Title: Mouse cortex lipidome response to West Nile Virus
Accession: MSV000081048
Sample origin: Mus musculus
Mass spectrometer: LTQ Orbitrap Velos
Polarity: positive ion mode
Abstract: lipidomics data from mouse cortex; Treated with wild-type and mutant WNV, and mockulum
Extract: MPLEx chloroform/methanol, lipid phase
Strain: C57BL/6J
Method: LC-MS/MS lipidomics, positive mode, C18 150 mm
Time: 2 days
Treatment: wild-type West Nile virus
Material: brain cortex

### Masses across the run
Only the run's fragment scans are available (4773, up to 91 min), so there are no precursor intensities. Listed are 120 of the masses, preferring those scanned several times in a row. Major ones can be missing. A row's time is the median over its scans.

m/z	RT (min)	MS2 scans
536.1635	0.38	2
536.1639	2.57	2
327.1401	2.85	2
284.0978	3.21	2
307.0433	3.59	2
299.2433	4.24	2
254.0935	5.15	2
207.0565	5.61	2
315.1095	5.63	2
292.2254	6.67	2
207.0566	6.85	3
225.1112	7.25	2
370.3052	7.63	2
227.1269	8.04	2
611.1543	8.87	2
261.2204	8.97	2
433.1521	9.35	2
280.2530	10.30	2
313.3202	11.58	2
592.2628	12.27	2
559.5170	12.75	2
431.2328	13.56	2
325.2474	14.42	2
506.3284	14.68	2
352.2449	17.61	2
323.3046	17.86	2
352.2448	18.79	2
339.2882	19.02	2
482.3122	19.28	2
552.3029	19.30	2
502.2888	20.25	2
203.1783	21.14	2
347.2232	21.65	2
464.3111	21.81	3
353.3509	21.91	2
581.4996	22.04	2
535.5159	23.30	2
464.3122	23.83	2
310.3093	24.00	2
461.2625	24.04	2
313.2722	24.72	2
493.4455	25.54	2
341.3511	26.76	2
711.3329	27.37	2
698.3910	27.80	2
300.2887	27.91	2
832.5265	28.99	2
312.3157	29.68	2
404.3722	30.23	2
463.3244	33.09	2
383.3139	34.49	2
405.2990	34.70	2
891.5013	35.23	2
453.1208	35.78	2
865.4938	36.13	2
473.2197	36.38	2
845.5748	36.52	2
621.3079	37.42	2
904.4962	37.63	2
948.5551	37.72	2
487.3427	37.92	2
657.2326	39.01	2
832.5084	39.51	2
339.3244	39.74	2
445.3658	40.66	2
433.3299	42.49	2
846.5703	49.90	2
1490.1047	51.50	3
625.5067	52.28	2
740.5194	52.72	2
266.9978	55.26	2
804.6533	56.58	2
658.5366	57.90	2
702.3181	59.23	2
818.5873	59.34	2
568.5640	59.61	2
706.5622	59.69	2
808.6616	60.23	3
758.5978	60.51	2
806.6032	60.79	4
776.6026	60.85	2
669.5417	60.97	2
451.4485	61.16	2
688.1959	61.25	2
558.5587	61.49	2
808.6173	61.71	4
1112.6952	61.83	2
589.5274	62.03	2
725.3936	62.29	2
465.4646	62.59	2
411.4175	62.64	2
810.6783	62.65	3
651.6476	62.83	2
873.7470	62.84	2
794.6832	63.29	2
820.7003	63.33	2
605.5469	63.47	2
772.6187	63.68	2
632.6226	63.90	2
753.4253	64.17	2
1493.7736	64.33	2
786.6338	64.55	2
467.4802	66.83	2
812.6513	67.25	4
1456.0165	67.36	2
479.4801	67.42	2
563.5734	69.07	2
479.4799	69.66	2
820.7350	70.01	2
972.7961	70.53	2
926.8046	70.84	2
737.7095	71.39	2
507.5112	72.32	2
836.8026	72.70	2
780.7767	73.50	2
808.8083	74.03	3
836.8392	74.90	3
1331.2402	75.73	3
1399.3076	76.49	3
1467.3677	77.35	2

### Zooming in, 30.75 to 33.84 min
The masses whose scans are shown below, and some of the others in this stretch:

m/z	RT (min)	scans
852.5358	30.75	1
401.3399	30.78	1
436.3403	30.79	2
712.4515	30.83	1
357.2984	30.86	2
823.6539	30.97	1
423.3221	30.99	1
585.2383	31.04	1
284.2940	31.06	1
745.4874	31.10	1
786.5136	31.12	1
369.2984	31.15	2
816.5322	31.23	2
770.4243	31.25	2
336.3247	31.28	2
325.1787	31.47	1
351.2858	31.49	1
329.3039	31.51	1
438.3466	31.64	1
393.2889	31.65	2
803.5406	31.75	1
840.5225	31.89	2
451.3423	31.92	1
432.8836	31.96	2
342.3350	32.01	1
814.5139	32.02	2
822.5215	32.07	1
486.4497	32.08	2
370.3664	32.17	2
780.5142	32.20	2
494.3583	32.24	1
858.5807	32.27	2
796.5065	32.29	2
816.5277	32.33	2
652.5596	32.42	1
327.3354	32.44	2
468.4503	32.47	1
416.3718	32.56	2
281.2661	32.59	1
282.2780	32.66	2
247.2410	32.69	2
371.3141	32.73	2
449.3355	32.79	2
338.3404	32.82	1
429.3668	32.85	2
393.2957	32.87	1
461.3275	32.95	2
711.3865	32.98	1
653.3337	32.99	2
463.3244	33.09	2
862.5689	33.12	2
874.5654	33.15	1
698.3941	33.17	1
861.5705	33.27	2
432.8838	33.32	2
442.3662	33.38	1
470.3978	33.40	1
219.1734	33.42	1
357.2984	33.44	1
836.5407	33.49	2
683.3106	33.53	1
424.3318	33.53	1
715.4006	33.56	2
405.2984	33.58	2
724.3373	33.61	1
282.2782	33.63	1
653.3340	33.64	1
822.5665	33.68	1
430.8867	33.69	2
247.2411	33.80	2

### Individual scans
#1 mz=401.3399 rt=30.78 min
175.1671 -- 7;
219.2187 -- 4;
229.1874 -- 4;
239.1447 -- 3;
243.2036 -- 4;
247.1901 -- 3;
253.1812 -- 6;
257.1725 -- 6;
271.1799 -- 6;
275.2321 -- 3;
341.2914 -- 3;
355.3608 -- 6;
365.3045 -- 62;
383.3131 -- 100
Composition C27H45O2+; not identified further. A better scan would help confirm this. Some main peaks are unassigned, so the spectrum may be mixed.

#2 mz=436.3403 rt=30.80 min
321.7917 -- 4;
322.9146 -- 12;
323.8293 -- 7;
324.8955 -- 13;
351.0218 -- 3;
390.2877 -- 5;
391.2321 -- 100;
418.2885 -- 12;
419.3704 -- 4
Best ion formula, uncertain: C26H46NO4+. A better scan would help confirm this. Some main peaks are unassigned, so the spectrum may be mixed.

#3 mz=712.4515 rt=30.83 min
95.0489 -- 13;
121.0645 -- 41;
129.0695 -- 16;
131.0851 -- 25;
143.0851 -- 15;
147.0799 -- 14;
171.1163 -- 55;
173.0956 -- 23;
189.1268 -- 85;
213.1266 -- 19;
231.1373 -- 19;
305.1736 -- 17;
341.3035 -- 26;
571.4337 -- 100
Best ion formula, uncertain: C38H67NO9P+.
Annotated peaks: m/z 95.0489 C6H7O+; m/z 121.0645 C8H9O+; m/z 129.0695 C10H9+; m/z 131.0851 C10H11+; m/z 143.0851 C11H11+; m/z 147.0799 C10H11O+; m/z 171.1163 C13H15+; m/z 173.0956 C12H13O+; m/z 189.1268 C13H17O+; m/z 213.1266 C15H17O+; m/z 231.1373 C15H19O2+; m/z 305.1736 C18H25O4+; m/z 341.3035 C21H41O3+; m/z 571.4337 C36H59O5+

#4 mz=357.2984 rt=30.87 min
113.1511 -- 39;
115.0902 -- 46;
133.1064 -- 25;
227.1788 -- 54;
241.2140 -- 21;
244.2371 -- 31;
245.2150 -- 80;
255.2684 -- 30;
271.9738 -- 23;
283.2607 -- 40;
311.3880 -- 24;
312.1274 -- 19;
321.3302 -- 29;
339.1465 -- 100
Best ion formula, uncertain: C21H41O4+. Some main peaks are unassigned, so the spectrum may be mixed.

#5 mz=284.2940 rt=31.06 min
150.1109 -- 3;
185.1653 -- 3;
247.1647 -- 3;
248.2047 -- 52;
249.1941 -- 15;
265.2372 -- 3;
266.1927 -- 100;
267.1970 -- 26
Best ion formula, uncertain: C18H38NO+. Some main peaks are unassigned, so the spectrum may be mixed.

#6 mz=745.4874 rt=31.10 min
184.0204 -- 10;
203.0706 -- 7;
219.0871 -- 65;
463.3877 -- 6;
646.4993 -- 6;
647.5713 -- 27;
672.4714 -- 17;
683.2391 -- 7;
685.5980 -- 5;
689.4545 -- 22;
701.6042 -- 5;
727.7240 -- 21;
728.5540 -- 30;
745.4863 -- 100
Best ion formula, uncertain: C44H65N4O6+. This ion alone may not settle the call.

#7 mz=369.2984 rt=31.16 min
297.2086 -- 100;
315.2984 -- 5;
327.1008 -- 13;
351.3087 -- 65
Best ion formula, uncertain: C22H41O4+. A better scan would help confirm this.

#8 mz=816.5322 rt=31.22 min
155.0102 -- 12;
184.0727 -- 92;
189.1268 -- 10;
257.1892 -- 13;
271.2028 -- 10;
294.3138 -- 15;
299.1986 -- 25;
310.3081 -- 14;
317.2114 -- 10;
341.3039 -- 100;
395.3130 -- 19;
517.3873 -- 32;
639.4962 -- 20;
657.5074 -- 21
No annotation.

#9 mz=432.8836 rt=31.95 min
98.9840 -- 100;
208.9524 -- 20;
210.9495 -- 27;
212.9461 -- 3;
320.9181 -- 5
Reads as inorganic or metal-containing ion.

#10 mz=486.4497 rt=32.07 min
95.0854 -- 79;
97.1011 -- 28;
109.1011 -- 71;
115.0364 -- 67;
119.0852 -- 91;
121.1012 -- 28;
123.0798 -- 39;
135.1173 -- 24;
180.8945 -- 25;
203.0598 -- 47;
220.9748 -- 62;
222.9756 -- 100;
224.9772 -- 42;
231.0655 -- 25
Best ion formula, uncertain: C29H60NO4+.

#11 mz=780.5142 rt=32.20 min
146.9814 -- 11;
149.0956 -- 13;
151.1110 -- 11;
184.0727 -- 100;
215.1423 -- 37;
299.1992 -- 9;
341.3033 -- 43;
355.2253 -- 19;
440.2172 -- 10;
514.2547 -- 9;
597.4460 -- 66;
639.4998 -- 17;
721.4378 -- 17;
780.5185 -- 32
Best ion formula, uncertain: C43H75NO9P+.
Annotated peaks: m/z 149.0956 C10H13O+; m/z 151.1110 C10H15O+; m/z 184.0727 C5H15NO4P+; m/z 215.1423 C15H19O+; m/z 299.1992 C20H27O2+; m/z 341.3033 C21H41O3+; m/z 440.2172 C22H35NO6P+; m/z 514.2547 C25H41NO8P+; m/z 597.4460 C31H66O8P+; m/z 639.4998 C41H67O5+; m/z 780.5185 precursor

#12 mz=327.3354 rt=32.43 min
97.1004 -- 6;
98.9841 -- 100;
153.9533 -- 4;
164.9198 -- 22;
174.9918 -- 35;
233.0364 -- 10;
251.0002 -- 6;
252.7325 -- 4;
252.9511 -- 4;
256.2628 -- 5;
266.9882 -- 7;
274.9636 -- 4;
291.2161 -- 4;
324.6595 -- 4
Best ion formula, uncertain: C20H43N2O+. This ion alone may not settle the call.

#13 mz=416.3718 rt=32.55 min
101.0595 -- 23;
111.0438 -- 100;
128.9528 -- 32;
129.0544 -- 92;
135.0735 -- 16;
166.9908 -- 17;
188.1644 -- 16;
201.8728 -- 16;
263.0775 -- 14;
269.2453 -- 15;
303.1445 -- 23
Best ion formula, uncertain: C24H50NO4+. A better scan would help confirm this.
Annotated peaks: m/z 101.0595 C5H9O2+; m/z 111.0438 C6H7O2+; m/z 129.0544 C6H9O3+; m/z 188.1644 C10H22NO2+

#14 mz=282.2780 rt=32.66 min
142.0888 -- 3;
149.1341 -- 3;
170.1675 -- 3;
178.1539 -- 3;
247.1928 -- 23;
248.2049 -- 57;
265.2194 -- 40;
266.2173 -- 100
Best ion formula, uncertain: C18H36NO+. A better scan would help confirm this. Some main peaks are unassigned, so the spectrum may be mixed.

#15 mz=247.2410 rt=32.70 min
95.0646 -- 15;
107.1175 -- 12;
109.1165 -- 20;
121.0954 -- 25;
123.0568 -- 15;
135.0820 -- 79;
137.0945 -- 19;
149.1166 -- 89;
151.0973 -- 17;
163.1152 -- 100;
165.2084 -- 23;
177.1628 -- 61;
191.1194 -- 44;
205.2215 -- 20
Composition C18H31+; not identified further. A better scan would help confirm this. Some main peaks are unassigned, so the spectrum may be mixed.

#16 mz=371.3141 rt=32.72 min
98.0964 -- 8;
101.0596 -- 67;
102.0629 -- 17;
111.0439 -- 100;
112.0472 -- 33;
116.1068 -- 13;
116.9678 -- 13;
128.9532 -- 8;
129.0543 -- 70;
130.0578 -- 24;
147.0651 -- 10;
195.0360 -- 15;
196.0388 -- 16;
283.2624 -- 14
Tentatively Di(2-ethylhexyl) adipate, CCCCC(CC)COC(=O)CCCCC(=O)OCC(CC)CCCC (C22H42O4, [M+H]+).
Structure candidates for C22H42O4 [M+H]+, most likely first: Di(2-ethylhexyl) adipate, CCCCC(CC)COC(=O)CCCCC(=O)OCC(CC)CCCC 0.70; Dioctyl adipate, CCCCCCCCOC(=O)CCCCC(=O)OCCCCCCCC 0.08; other 0.22
Annotated peaks: m/z 101.0596 C5H9O2+; m/z 111.0439 C6H7O2+; m/z 129.0543 C6H9O3+; m/z 147.0651 C6H11O4+; m/z 283.2624 C18H35O2+

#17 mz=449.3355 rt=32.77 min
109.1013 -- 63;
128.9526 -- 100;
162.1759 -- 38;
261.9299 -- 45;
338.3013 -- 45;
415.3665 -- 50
Best ion formula, uncertain: C26H45N2O4+. A better scan would help confirm this.

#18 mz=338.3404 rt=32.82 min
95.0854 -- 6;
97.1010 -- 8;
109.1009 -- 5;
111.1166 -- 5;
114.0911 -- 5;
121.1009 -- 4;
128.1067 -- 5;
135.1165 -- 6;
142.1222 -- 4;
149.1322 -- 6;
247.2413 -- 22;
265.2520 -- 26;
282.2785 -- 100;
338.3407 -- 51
C22H44NO+; most likely C22H43NO as [M+H]+. No structure assigned.
Structure candidates for C22H43NO [M+H]+, most likely first: N-tert-butyloctadec-9-enamide, CCCCCCCCC=CCCCCCCCC(=O)NC(C)(C)C 0.12; other 0.88
Annotated peaks: m/z 95.0854 C7H11+; m/z 97.1010 C7H13+; m/z 109.1009 C8H13+; m/z 111.1166 C8H15+; m/z 114.0911 C6H12NO+; m/z 121.1009 C9H13+; m/z 128.1067 C7H14NO+; m/z 135.1165 C10H15+; m/z 149.1322 C11H17+; m/z 265.2520 C18H33O+; m/z 282.2785 C18H36NO+; m/z 338.3407 precursor

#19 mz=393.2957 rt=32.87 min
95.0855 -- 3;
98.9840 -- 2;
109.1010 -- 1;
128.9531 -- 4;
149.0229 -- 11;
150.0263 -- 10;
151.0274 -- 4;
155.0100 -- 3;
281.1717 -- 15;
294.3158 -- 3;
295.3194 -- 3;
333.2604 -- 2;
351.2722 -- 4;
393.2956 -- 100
Tentatively Di(2-ethylhexyl) adipate, CCCCC(CC)COC(=O)CCCCC(=O)OCC(CC)CCCC (C22H42O4, [M+Na]+).

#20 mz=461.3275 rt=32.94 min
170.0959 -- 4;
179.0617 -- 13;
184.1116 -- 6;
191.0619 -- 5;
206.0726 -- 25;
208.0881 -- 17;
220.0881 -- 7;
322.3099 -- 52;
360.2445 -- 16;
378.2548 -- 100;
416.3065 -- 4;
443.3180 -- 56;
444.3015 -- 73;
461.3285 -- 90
Tentative formulas, best first: C28H46ClN2O+ 0.58. The first would be C28H45ClN2O as [M+H]+. Assuming C28H46ClN2O+: peaks explained: 444.3015 C28H43ClNO+, 443.3180 C28H44ClN2+, 416.3065 C27H43ClN+, 378.2548 C23H37ClNO+, 360.2445 C23H35ClN+, 322.3099 C21H40NO+, 220.0881 C13H15ClN+, 208.0881 C12H15ClN+, 206.0726 C12H13ClN+, 191.0619 C12H12Cl+, 184.1116 C13H14N+, 179.0617 C11H12Cl+, 170.0959 C12H12N+. Neutral losses: NH3 to 444.3015, H2O to 443.3180.

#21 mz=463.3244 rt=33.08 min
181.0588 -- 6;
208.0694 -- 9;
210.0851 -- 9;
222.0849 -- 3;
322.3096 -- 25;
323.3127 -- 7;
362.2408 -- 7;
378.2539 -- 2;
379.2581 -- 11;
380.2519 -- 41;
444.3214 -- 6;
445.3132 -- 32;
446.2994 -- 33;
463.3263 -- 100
Tentative formulas, best first: C23H44N4NaO4+ 0.33. Neutral losses: NH3 to 446.2994.

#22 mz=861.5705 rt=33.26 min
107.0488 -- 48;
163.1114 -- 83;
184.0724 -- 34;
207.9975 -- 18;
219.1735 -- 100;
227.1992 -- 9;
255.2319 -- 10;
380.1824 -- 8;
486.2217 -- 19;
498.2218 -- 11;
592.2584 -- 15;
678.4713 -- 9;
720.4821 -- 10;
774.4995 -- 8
Fragments with one fitting formula: 163.1114 C11H15O+, 107.0488 C7H7O+.

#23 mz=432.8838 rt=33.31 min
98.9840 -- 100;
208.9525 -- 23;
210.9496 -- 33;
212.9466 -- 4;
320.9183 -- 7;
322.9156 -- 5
Reads as inorganic or metal-containing ion.

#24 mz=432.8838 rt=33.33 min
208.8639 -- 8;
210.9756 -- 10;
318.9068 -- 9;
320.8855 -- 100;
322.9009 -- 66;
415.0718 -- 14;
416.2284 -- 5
Reads as inorganic or metal-containing ion. A better scan would help confirm this.

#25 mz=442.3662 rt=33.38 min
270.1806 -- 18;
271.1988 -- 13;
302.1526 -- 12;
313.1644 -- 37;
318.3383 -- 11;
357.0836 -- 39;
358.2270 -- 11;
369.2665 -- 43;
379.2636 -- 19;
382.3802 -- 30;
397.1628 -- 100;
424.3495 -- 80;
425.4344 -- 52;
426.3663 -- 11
Best ion formula, uncertain: C29H48NO2+. A better scan would help confirm this. Some main peaks are unassigned, so the spectrum may be mixed.

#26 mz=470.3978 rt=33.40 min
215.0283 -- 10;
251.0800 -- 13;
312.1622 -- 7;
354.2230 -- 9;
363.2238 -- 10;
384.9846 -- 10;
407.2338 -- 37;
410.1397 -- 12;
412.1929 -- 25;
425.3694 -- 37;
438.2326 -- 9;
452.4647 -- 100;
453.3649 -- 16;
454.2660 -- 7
Best ion formula, uncertain: C31H52NO2+. A better scan would help confirm this. Some main peaks are unassigned, so the spectrum may be mixed.

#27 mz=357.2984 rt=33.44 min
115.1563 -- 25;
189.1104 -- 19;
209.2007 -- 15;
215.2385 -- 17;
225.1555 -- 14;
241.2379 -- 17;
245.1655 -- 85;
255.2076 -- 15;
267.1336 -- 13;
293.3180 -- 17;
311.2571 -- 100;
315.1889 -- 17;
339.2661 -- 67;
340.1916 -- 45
Best ion formula, uncertain: C21H41O4+. Some main peaks are unassigned, so the spectrum may be mixed.

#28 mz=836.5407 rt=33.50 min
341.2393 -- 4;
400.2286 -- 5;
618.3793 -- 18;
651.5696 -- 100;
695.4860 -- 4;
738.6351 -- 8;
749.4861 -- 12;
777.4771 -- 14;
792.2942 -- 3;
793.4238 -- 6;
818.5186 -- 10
Composition C46H79NO10P+; not identified further. Likely class: Glycerophospholipids. A better scan would help confirm this.
Annotated peaks: m/z 651.5696 C44H75O3+

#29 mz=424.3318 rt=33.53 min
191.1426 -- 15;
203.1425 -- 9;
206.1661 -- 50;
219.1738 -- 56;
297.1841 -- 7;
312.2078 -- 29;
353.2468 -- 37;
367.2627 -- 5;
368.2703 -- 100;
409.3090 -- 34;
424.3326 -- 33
Tentative formulas, best first: C27H42N3O+ 0.21; C25H47NO2P+ 0.16. Neutral losses: C4H8 to 368.2703.

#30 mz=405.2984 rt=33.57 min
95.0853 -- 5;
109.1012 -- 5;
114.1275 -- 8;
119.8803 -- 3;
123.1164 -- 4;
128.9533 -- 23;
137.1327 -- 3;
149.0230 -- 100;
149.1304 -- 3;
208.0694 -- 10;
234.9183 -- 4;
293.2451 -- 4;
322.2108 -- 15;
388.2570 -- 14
Best ion formula, uncertain: C25H41O4+.
Annotated peaks: m/z 95.0853 C7H11+; m/z 109.1012 C8H13+; m/z 149.0230 C8H5O3+

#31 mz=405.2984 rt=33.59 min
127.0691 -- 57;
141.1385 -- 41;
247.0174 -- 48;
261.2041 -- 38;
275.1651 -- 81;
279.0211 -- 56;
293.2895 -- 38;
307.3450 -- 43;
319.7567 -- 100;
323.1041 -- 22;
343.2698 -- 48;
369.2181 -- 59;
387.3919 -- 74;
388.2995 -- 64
Best ion formula, uncertain: C25H41O4+. A better scan would help confirm this.

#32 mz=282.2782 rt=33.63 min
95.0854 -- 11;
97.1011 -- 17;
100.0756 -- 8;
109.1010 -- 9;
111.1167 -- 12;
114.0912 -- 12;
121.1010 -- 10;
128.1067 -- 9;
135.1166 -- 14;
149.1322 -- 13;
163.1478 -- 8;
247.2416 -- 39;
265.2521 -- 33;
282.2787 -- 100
Tentatively the lipid FA 18:1 amide (C18H35NO, [M+H]+).
Annotated peaks: m/z 95.0854 C7H11+; m/z 97.1011 C7H13+; m/z 100.0756 C5H10NO+; m/z 109.1010 C8H13+; m/z 111.1167 C8H15+; m/z 114.0912 C6H12NO+; m/z 121.1010 C9H13+; m/z 128.1067 C7H14NO+; m/z 135.1166 C10H15+; m/z 149.1322 C11H17+; m/z 247.2416 C18H31+; m/z 265.2521 C18H33O+; m/z 282.2787 precursor

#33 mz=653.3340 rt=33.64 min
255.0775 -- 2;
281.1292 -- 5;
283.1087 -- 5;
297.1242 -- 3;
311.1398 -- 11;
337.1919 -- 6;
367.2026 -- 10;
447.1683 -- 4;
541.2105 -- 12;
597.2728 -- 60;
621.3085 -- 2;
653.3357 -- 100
Tentative formulas, best first: C34H55O8P2+ 0.23. Neutral losses: C4H8 to 597.2728.

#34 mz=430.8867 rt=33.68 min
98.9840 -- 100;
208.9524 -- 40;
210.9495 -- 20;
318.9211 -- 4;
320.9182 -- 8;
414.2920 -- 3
Reads as inorganic or metal-containing ion.

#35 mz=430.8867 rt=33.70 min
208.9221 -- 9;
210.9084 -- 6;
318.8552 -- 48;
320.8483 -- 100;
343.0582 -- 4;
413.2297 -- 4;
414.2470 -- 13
Reads as inorganic or metal-containing ion. A better scan would help confirm this.

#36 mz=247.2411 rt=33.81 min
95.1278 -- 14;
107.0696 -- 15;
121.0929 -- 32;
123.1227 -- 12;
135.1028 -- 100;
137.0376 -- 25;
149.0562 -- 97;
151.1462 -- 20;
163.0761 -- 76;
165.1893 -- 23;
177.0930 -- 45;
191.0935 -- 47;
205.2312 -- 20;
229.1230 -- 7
Composition C18H31+; not identified further. A better scan would help confirm this. Some main peaks are unassigned, so the spectrum may be mixed.

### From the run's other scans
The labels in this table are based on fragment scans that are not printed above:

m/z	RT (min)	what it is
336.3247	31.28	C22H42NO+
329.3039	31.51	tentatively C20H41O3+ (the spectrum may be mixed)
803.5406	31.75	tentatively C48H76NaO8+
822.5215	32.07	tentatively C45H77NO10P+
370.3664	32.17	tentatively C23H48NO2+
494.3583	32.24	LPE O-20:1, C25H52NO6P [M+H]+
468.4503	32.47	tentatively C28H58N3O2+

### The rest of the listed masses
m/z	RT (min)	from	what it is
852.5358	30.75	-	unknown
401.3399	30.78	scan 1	probably C27H45O2+ (the spectrum may be mixed)
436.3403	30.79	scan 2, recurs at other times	tentatively C26H46NO4+ (the spectrum may be mixed) (perhaps background, or a peak's tail)
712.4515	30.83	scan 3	tentatively C38H67NO9P+
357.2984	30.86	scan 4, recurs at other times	tentatively C21H41O4+ (the spectrum may be mixed) (perhaps background, or a peak's tail)
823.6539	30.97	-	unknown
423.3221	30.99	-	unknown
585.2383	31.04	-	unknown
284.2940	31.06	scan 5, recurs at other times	tentatively C18H38NO+ (the spectrum may be mixed) (perhaps background, or a peak's tail)
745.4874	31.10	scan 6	tentatively C44H65N4O6+
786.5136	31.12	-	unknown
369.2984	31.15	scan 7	tentatively C22H41O4+
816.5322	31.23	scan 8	unknown
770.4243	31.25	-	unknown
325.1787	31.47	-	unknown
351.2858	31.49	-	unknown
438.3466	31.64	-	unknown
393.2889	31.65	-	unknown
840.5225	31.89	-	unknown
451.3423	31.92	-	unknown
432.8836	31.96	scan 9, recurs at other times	probably an inorganic or metal-containing ion (perhaps background, or a peak's tail)
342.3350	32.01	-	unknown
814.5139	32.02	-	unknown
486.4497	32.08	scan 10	tentatively C29H60NO4+
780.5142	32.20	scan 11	tentatively C43H75NO9P+
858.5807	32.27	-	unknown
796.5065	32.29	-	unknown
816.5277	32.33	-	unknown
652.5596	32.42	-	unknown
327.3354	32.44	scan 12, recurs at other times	tentatively C20H43N2O+ (perhaps background, or a peak's tail)
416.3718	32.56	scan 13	tentatively C24H50NO4+
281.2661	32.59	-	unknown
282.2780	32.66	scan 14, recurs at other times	tentatively C18H36NO+ (the spectrum may be mixed) (perhaps background, or a peak's tail)
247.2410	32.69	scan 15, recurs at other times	probably C18H31+ (the spectrum may be mixed) (perhaps background, or a peak's tail)
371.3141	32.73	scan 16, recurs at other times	tentatively Di(2-ethylhexyl) adipate, C22H42O4 [M+H]+, usually a lab contaminant (perhaps background, or a peak's tail)
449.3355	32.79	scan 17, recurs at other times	tentatively C26H45N2O4+ (perhaps background, or a peak's tail)
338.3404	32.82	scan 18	probably C22H43NO [M+H]+
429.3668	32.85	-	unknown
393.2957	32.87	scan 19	tentatively Di(2-ethylhexyl) adipate, C22H42O4 [M+Na]+, usually a lab contaminant
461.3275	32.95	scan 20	unknown
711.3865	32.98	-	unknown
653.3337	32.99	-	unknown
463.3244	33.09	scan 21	unknown
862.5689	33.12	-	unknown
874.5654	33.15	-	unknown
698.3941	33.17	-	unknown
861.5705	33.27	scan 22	unknown
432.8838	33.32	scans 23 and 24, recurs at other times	probably an inorganic or metal-containing ion (perhaps background, or a peak's tail)
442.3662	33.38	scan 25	tentatively C29H48NO2+ (the spectrum may be mixed)
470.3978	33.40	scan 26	tentatively C31H52NO2+ (the spectrum may be mixed)
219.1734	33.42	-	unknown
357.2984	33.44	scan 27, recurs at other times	tentatively C21H41O4+ (the spectrum may be mixed) (perhaps background, or a peak's tail)
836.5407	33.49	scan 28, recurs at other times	probably C46H79NO10P+ (perhaps background, or a peak's tail)
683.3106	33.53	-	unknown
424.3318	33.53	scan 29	unknown
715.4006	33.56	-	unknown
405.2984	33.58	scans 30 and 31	tentatively C25H41O4+
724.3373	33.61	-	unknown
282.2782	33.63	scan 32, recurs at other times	tentatively FA 18:1 amide, C18H35NO [M+H]+, usually a lab contaminant (perhaps background, or a peak's tail)
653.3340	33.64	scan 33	unknown
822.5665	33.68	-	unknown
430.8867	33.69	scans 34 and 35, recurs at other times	probably an inorganic or metal-containing ion (perhaps background, or a peak's tail)
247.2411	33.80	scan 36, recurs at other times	probably C18H31+ (the spectrum may be mixed) (perhaps background, or a peak's tail)